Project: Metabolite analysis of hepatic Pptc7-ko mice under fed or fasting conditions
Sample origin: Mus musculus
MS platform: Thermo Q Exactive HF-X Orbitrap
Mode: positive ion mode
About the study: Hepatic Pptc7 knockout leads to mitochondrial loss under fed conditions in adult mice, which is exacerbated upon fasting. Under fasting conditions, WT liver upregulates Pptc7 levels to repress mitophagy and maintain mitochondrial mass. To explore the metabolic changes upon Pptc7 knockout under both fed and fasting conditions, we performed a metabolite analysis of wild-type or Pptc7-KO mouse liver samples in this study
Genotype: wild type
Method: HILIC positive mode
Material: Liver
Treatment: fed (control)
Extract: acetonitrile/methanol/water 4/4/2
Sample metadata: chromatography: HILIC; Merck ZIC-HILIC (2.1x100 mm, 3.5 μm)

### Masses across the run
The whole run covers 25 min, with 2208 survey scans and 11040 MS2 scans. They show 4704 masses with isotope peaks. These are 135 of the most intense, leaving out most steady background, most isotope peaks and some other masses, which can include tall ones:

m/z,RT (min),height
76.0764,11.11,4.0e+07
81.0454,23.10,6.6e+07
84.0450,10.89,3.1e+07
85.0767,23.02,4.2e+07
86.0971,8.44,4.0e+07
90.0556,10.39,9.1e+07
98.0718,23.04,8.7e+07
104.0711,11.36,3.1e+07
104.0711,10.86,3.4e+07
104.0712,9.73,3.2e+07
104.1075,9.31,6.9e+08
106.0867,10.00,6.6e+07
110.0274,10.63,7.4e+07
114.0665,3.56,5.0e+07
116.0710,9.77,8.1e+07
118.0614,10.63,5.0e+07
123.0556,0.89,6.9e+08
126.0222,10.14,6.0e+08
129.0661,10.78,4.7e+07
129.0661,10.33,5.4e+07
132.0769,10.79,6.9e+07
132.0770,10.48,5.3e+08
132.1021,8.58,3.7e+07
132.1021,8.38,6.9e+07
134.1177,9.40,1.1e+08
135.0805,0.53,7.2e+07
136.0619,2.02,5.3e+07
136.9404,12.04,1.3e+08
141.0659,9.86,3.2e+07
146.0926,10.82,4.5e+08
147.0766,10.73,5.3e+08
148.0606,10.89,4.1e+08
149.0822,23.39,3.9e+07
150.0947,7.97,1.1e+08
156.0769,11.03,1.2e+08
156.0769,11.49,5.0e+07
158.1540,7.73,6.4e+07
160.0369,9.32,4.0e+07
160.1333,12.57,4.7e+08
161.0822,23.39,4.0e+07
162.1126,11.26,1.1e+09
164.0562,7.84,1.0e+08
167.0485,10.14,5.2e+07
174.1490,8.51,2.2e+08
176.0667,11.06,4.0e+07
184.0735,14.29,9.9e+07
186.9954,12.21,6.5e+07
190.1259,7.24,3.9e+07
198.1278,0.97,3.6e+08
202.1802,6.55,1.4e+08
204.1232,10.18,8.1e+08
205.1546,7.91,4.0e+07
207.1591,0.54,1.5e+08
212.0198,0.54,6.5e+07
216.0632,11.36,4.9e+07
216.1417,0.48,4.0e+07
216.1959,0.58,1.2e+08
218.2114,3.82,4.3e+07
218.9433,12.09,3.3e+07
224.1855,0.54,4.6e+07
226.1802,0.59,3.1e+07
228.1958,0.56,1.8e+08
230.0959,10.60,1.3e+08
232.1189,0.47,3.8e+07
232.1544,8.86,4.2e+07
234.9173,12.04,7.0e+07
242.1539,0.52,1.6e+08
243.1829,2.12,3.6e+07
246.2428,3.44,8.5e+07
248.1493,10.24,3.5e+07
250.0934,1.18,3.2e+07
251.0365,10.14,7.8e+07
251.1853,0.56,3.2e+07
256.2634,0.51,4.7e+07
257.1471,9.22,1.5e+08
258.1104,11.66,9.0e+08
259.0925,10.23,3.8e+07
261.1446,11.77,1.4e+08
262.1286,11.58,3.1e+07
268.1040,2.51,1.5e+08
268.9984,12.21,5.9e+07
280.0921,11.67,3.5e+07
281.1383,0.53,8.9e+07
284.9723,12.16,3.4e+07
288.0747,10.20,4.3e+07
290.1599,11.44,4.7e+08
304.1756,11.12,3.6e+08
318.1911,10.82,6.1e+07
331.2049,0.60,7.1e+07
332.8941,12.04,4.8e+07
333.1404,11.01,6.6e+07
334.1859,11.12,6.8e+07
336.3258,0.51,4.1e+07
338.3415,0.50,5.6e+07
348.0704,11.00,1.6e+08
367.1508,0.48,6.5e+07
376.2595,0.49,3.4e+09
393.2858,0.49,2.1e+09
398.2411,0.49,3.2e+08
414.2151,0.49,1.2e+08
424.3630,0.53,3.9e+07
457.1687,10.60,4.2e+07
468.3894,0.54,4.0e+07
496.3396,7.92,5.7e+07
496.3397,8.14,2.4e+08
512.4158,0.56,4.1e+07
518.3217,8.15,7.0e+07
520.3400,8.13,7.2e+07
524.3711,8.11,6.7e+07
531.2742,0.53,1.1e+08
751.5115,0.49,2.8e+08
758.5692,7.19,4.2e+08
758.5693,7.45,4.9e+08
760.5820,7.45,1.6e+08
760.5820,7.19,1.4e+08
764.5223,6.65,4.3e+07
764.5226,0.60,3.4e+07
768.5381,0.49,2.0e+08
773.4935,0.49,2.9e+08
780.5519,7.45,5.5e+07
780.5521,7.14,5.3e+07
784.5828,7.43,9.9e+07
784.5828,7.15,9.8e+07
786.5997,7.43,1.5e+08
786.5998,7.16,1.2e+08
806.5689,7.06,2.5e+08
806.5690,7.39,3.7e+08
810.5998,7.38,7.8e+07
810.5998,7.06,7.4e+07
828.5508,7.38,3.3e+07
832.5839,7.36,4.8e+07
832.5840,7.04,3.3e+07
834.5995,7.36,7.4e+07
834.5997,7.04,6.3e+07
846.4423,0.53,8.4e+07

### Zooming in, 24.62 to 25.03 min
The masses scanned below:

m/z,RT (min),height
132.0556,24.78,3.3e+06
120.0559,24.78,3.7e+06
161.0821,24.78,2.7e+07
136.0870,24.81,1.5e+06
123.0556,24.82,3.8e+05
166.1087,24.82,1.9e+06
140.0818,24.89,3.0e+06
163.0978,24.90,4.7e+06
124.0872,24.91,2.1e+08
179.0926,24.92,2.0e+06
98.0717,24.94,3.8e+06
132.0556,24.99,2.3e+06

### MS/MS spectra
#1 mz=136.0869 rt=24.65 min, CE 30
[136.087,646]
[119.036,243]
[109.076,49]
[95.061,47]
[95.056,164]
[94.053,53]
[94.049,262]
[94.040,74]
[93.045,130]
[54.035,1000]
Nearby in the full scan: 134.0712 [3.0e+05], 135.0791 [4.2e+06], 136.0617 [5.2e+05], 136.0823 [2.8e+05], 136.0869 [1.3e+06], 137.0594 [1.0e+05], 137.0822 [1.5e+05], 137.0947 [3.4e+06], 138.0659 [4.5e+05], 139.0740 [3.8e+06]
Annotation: Ion formula C7H10N3+; adduct and structure open.
Peaks: m/z 54.035 C3H4N+ (loss of C4H6N2); m/z 93.045 C5H5N2+ (loss of C2H5N); m/z 94.040 C4H4N3+ (loss of C3H6); m/z 95.061 C5H7N2+ (loss of C2H3N); m/z 109.076 C6H9N2+ (loss of HCN); m/z 136.087 C7H10N3+ precursor
Candidates for C7H9N3 [M+H]+, with the chance of each: 3-(2-Methyl-1H-imidazol-1-yl)propanenitrile, Cc1nccn1CCC#N (11%); none of these (89%)

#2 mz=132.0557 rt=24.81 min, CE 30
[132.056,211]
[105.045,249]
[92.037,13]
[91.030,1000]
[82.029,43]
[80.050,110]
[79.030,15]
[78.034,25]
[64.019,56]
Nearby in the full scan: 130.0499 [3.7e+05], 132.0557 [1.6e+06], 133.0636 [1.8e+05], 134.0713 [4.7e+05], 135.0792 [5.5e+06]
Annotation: Ion formula C7H6N3+; adduct and structure open.
Peaks: m/z 64.019 C4H2N+ (loss of C3H4N2); m/z 91.030 C5H3N2+ (loss of C2H3N); m/z 105.045 C6H5N2+ (loss of HCN); m/z 132.056 C7H6N3+ precursor

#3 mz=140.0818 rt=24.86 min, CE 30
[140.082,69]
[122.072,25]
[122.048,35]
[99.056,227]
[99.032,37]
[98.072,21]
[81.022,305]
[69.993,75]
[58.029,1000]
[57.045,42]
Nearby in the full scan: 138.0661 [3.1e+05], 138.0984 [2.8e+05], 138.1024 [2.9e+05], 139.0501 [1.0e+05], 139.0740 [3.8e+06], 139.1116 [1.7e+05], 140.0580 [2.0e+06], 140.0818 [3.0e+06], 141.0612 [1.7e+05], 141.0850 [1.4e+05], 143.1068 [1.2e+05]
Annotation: Ion formula C6H10N3O+; adduct and structure open.
Peaks: m/z 57.045 C2H5N2+ (loss of C4H5NO); m/z 58.029 C2H4NO+ (loss of C4H6N2); m/z 81.022 C4H3NO+•; m/z 99.056 C4H7N2O+ (loss of C2H3N); m/z 140.082 C6H10N3O+ precursor
Candidates for C6H9N3O [M+H]+, with the chance of each: 2-methoxy-4,6-dimethyl-1,3,5-triazine, COc1nc(C)nc(C)n1 (11%); none of these (89%)

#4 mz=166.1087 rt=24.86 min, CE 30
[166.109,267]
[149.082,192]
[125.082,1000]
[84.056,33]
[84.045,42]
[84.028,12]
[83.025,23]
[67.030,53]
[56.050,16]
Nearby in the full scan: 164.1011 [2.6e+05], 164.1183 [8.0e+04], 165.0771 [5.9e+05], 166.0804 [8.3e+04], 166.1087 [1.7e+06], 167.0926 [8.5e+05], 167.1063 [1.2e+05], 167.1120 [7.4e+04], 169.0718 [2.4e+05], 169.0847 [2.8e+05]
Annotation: Ion formula C7H12N5+; adduct and structure open.
Peaks: m/z 67.030 C3H3N2+ (loss of C4H9N3); m/z 125.082 C5H9N4+ (loss of C2H3N); m/z 149.082 C7H9N4+ (loss of NH3); m/z 166.109 C7H12N5+ precursor

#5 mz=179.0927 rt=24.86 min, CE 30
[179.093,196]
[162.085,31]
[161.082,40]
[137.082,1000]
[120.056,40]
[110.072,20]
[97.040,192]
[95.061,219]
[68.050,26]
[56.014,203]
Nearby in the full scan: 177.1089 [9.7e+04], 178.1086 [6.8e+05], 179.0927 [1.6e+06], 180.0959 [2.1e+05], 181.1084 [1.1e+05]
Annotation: Ion formula C8H11N4O+; adduct and structure open.
Peaks: m/z 56.014 C2H2NO+; m/z 95.061 C5H7N2+ (loss of C3H4N2O); m/z 97.040 C4H5N2O+ (loss of C4H6N2); m/z 120.056 C6H6N3+ (loss of C2H5NO); m/z 137.082 C6H9N4+ (loss of C2H2O); m/z 179.093 C8H11N4O+ precursor

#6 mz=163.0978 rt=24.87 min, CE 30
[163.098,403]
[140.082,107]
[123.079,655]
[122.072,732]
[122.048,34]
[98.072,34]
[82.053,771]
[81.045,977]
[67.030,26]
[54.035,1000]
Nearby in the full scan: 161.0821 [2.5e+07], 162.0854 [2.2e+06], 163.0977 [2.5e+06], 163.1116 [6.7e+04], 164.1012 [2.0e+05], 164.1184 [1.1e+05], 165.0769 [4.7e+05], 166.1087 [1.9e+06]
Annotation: Ion formula C8H11N4+; adduct and structure open.
Peaks: m/z 54.035 C3H4N+; m/z 81.045 C4H5N2+ (loss of C4H6N2); m/z 122.072 C6H8N3+ (loss of C2H3N); m/z 123.079 C6H9N3+•; m/z 163.098 C8H11N4+ precursor

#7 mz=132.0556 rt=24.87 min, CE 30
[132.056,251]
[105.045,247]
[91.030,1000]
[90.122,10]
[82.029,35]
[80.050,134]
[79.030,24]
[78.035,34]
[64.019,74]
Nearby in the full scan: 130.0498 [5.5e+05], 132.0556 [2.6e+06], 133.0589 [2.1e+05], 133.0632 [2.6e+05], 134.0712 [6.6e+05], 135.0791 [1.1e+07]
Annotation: Ion formula C7H6N3+; adduct and structure open.
Peaks: m/z 64.019 C4H2N+ (loss of C3H4N2); m/z 91.030 C5H3N2+ (loss of C2H3N); m/z 105.045 C6H5N2+ (loss of HCN); m/z 132.056 C7H6N3+ precursor

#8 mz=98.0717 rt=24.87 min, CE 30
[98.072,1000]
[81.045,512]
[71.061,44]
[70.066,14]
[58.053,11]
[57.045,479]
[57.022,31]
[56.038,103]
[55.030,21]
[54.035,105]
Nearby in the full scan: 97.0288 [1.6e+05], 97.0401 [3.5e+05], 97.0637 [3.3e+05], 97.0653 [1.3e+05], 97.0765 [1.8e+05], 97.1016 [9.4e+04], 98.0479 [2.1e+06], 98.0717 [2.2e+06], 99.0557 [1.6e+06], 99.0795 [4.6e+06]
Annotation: Ion formula C4H8N3+; adduct and structure open.
Peaks: m/z 54.035 C3H4N+ (loss of CH4N2); m/z 55.030 C2H3N2+ (loss of C2H5N); m/z 57.045 C2H5N2+ (loss of C2H3N); m/z 71.061 C3H7N2+ (loss of HCN); m/z 81.045 C4H5N2+ (loss of NH3); m/z 98.072 C4H8N3+ precursor

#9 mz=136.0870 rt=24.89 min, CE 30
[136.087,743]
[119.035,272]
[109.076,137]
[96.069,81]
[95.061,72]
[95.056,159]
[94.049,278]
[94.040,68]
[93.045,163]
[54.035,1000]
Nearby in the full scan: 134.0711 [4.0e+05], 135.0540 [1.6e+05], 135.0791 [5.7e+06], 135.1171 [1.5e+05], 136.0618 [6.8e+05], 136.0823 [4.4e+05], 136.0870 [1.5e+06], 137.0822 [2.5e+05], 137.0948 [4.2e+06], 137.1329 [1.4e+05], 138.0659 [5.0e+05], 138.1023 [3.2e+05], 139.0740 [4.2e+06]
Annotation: Ion formula C7H10N3+; adduct and structure open.
Peaks: m/z 54.035 C3H4N+ (loss of C4H6N2); m/z 93.045 C5H5N2+ (loss of C2H5N); m/z 94.040 C4H4N3+ (loss of C3H6); m/z 95.061 C5H7N2+ (loss of C2H3N); m/z 109.076 C6H9N2+ (loss of HCN); m/z 136.087 C7H10N3+ precursor
Candidates for C7H9N3 [M+H]+, with the chance of each: 3-(2-Methyl-1H-imidazol-1-yl)propanenitrile, Cc1nccn1CCC#N (11%); none of these (89%)

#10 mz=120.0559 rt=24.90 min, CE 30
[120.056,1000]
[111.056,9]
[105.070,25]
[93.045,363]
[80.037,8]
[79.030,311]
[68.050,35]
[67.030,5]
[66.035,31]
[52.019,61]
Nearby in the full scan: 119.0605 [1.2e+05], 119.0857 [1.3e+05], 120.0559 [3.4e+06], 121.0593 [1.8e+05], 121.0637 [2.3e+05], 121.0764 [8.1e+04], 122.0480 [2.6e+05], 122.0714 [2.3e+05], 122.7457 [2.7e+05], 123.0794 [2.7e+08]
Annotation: Ion formula C6H6N3+; adduct and structure open.
Peaks: m/z 52.019 C3H2N+ (loss of C3H4N2); m/z 66.035 C4H4N+ (loss of C2H2N2); m/z 79.030 C4H3N2+ (loss of C2H3N); m/z 93.045 C5H5N2+ (loss of HCN); m/z 120.056 C6H6N3+ precursor

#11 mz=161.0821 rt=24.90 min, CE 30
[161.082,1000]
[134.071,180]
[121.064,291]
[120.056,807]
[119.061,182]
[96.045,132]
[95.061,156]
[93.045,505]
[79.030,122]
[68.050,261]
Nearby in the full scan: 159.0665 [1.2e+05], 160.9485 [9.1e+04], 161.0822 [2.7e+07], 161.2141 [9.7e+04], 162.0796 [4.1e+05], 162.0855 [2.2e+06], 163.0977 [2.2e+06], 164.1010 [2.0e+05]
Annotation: Ion formula C8H9N4+; adduct and structure open.
Peaks: m/z 68.050 C4H6N+ (loss of C4H3N3); m/z 79.030 C4H3N2+ (loss of C4H6N2); m/z 93.045 C5H5N2+ (loss of C3H4N2); m/z 95.061 C5H7N2+ (loss of C3H2N2); m/z 119.061 C7H7N2+ (loss of CH2N2); m/z 120.056 C6H6N3+ (loss of C2H3N); m/z 121.064 C6H7N3+•; m/z 134.071 C7H8N3+ (loss of HCN); m/z 161.082 C8H9N4+ precursor

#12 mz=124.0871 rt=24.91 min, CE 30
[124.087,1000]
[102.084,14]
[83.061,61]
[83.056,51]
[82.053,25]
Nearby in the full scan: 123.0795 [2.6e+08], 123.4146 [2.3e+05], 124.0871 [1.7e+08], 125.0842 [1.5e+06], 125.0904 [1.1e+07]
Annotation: Ion formula C6H10N3+; adduct and structure open.
Peaks: m/z 83.061 C4H7N2+ (loss of C2H3N); m/z 124.087 C6H10N3+ precursor

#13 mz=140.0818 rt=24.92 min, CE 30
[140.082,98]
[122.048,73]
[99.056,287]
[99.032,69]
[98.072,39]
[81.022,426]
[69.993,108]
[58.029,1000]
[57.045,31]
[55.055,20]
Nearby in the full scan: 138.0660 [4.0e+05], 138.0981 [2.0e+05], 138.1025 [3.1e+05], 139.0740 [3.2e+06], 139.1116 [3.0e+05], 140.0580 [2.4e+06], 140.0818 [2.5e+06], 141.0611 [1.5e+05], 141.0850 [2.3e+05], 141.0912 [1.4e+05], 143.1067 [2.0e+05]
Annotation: Ion formula C6H10N3O+; adduct and structure open.
Peaks: m/z 58.029 C2H4NO+ (loss of C4H6N2); m/z 81.022 C4H3NO+•; m/z 99.056 C4H7N2O+ (loss of C2H3N); m/z 140.082 C6H10N3O+ precursor
Candidates for C6H9N3O [M+H]+, with the chance of each: 2-methoxy-4,6-dimethyl-1,3,5-triazine, COc1nc(C)nc(C)n1 (11%); none of these (89%)

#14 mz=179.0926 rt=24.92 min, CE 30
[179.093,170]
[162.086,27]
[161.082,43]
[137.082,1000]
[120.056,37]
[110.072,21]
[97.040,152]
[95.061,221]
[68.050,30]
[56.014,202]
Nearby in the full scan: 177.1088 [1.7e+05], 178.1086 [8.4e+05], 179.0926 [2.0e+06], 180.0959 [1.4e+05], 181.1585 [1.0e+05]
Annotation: Ion formula C8H11N4O+; adduct and structure open.
Peaks: m/z 56.014 C2H2NO+; m/z 95.061 C5H7N2+ (loss of C3H4N2O); m/z 97.040 C4H5N2O+ (loss of C4H6N2); m/z 137.082 C6H9N4+ (loss of C2H2O); m/z 161.082 C8H9N4+ (loss of H2O); m/z 179.093 C8H11N4O+ precursor

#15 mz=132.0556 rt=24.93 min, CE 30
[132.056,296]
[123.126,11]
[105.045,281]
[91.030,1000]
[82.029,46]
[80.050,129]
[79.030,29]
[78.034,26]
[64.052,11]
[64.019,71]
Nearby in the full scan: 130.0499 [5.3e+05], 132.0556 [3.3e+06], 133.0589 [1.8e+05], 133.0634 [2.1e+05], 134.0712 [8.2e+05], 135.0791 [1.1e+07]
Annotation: Ion formula C7H6N3+; adduct and structure open.
Peaks: m/z 64.019 C4H2N+ (loss of C3H4N2); m/z 91.030 C5H3N2+ (loss of C2H3N); m/z 105.045 C6H5N2+ (loss of HCN); m/z 132.056 C7H6N3+ precursor

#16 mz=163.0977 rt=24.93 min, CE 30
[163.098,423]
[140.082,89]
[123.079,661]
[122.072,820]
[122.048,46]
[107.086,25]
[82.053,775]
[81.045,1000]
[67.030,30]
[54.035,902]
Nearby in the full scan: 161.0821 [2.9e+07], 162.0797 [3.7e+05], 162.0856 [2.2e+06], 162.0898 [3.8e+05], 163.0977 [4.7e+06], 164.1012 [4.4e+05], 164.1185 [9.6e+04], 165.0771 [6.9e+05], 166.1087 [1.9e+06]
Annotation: Ion formula C8H11N4+; adduct and structure open.
Peaks: m/z 54.035 C3H4N+; m/z 81.045 C4H5N2+ (loss of C4H6N2); m/z 122.072 C6H8N3+ (loss of C2H3N); m/z 123.079 C6H9N3+•; m/z 163.098 C8H11N4+ precursor

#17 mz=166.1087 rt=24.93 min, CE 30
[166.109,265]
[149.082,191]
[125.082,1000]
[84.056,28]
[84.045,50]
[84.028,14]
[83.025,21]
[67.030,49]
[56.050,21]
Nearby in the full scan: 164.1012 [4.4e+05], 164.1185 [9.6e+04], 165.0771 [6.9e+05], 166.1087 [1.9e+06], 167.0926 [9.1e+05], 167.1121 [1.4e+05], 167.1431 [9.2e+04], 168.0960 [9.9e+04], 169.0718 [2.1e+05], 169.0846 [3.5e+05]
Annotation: Ion formula C7H12N5+; adduct and structure open.
Peaks: m/z 67.030 C3H3N2+ (loss of C4H9N3); m/z 125.082 C5H9N4+ (loss of C2H3N); m/z 149.082 C7H9N4+ (loss of NH3); m/z 166.109 C7H12N5+ precursor

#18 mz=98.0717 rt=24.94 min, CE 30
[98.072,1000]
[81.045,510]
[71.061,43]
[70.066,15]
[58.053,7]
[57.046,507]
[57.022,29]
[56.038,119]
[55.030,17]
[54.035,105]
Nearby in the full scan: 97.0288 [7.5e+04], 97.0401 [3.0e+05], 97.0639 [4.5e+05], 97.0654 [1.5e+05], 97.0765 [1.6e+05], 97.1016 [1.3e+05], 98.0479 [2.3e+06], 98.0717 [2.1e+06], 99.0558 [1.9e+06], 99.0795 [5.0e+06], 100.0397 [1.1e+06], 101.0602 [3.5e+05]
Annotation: Ion formula C4H8N3+; adduct and structure open.
Peaks: m/z 54.035 C3H4N+ (loss of CH4N2); m/z 57.046 C2H5N2+ (loss of C2H3N); m/z 71.061 C3H7N2+ (loss of HCN); m/z 81.045 C4H5N2+ (loss of NH3); m/z 98.072 C4H8N3+ precursor

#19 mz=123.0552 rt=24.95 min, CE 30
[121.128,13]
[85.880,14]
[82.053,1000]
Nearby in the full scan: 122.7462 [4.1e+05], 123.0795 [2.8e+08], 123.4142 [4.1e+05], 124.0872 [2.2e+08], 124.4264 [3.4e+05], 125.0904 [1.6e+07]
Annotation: Ion formula C6H7N2O+; adduct and structure open.

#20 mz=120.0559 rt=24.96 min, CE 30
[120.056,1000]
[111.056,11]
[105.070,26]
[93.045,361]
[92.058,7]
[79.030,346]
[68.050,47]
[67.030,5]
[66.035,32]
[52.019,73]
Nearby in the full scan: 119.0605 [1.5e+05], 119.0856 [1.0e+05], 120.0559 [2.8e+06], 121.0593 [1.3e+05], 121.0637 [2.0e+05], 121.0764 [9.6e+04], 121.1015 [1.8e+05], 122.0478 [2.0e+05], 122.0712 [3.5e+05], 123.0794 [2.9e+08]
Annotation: Ion formula C6H6N3+; adduct and structure open.
Peaks: m/z 52.019 C3H2N+ (loss of C3H4N2); m/z 66.035 C4H4N+ (loss of C2H2N2); m/z 79.030 C4H3N2+ (loss of C2H3N); m/z 93.045 C5H5N2+ (loss of HCN); m/z 120.056 C6H6N3+ precursor

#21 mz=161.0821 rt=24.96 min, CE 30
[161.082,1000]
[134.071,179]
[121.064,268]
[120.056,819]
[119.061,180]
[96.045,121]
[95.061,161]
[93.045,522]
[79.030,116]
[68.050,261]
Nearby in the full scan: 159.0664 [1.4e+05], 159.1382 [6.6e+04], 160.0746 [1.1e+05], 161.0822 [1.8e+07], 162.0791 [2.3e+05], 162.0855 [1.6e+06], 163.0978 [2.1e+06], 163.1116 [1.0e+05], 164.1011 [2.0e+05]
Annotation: Ion formula C8H9N4+; adduct and structure open.
Peaks: m/z 68.050 C4H6N+ (loss of C4H3N3); m/z 79.030 C4H3N2+ (loss of C4H6N2); m/z 93.045 C5H5N2+ (loss of C3H4N2); m/z 95.061 C5H7N2+ (loss of C3H2N2); m/z 119.061 C7H7N2+ (loss of CH2N2); m/z 120.056 C6H6N3+ (loss of C2H3N); m/z 121.064 C6H7N3+•; m/z 134.071 C7H8N3+ (loss of HCN); m/z 161.082 C8H9N4+ precursor

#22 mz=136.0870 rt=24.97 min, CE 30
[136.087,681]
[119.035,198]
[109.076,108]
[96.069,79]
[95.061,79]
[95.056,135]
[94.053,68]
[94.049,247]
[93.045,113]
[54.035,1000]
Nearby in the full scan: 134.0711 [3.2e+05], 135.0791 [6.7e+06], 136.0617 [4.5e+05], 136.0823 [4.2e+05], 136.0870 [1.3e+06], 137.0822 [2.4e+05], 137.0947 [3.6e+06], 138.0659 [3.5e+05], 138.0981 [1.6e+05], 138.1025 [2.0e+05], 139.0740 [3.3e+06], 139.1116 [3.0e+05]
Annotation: Ion formula C7H10N3+; adduct and structure open.
Peaks: m/z 54.035 C3H4N+ (loss of C4H6N2); m/z 93.045 C5H5N2+ (loss of C2H5N); m/z 95.061 C5H7N2+ (loss of C2H3N); m/z 109.076 C6H9N2+ (loss of HCN); m/z 136.087 C7H10N3+ precursor
Candidates for C7H9N3 [M+H]+, with the chance of each: 3-(2-Methyl-1H-imidazol-1-yl)propanenitrile, Cc1nccn1CCC#N (11%); none of these (89%)

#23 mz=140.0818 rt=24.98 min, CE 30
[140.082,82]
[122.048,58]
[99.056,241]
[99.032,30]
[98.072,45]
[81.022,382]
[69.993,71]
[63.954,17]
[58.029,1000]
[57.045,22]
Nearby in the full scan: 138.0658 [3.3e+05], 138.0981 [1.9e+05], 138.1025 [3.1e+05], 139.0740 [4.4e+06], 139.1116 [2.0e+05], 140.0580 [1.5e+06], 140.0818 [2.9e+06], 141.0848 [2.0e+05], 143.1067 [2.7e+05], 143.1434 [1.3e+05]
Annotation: Ion formula C6H10N3O+; adduct and structure open.
Peaks: m/z 58.029 C2H4NO+ (loss of C4H6N2); m/z 81.022 C4H3NO+•; m/z 98.072 C4H8N3+ (loss of C2H2O); m/z 99.056 C4H7N2O+ (loss of C2H3N); m/z 140.082 C6H10N3O+ precursor
Candidates for C6H9N3O [M+H]+, with the chance of each: 2-methoxy-4,6-dimethyl-1,3,5-triazine, COc1nc(C)nc(C)n1 (11%); none of these (89%)

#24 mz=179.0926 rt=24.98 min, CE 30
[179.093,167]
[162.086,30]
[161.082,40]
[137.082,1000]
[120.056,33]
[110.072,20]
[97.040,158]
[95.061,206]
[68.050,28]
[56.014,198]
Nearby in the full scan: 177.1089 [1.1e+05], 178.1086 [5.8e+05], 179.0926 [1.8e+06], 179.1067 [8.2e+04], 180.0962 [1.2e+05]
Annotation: Ion formula C8H11N4O+; adduct and structure open.
Peaks: m/z 56.014 C2H2NO+; m/z 95.061 C5H7N2+ (loss of C3H4N2O); m/z 97.040 C4H5N2O+ (loss of C4H6N2); m/z 137.082 C6H9N4+ (loss of C2H2O); m/z 179.093 C8H11N4O+ precursor

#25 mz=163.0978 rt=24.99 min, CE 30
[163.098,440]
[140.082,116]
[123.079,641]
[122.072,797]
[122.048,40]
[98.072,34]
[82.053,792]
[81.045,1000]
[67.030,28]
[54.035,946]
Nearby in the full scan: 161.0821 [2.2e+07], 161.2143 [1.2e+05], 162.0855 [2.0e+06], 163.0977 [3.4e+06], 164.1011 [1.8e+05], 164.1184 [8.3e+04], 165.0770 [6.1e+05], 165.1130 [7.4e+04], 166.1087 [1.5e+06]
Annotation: Ion formula C8H11N4+; adduct and structure open.
Peaks: m/z 54.035 C3H4N+; m/z 81.045 C4H5N2+ (loss of C4H6N2); m/z 122.072 C6H8N3+ (loss of C2H3N); m/z 123.079 C6H9N3+•; m/z 163.098 C8H11N4+ precursor

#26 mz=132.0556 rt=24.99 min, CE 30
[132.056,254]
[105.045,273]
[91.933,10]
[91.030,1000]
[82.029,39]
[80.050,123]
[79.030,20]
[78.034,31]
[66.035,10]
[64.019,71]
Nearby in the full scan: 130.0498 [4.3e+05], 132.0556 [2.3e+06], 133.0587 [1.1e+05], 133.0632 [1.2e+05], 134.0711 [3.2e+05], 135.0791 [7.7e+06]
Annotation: Ion formula C7H6N3+; adduct and structure open.
Peaks: m/z 64.019 C4H2N+ (loss of C3H4N2); m/z 91.030 C5H3N2+ (loss of C2H3N); m/z 105.045 C6H5N2+ (loss of HCN); m/z 132.056 C7H6N3+ precursor

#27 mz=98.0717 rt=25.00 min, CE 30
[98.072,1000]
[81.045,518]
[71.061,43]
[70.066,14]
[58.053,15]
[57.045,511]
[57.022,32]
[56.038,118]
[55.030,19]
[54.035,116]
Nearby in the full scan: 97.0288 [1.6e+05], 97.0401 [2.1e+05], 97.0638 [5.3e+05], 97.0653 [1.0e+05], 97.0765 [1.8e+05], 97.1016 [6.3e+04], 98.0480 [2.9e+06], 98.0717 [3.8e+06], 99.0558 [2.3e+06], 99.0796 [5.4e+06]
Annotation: Ion formula C4H8N3+; adduct and structure open.
Peaks: m/z 54.035 C3H4N+ (loss of CH4N2); m/z 57.045 C2H5N2+ (loss of C2H3N); m/z 71.061 C3H7N2+ (loss of HCN); m/z 81.045 C4H5N2+ (loss of NH3); m/z 98.072 C4H8N3+ precursor

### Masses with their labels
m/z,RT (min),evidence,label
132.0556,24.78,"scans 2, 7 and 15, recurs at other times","C7H6N3+ (perhaps background, or a peak's tail)"
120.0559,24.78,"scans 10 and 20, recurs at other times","C6H6N3+ (perhaps background, or a peak's tail)"
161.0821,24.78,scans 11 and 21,C8H9N4+
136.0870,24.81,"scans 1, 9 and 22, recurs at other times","C7H10N3+ (perhaps background, or a peak's tail)"
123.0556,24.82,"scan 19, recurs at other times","C6H7N2O+ (perhaps background, or a peak's tail)"
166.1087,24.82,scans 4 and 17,C7H12N5+
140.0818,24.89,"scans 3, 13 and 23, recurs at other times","C6H10N3O+ (perhaps background, or a peak's tail)"
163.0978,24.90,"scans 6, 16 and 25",C8H11N4+
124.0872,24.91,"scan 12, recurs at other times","C6H10N3+ (perhaps background, or a peak's tail)"
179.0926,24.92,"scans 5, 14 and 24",C8H11N4O+
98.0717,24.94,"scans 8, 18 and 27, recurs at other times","C4H8N3+ (perhaps background, or a peak's tail)"
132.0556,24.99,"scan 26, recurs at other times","C7H6N3+ (perhaps background, or a peak's tail)"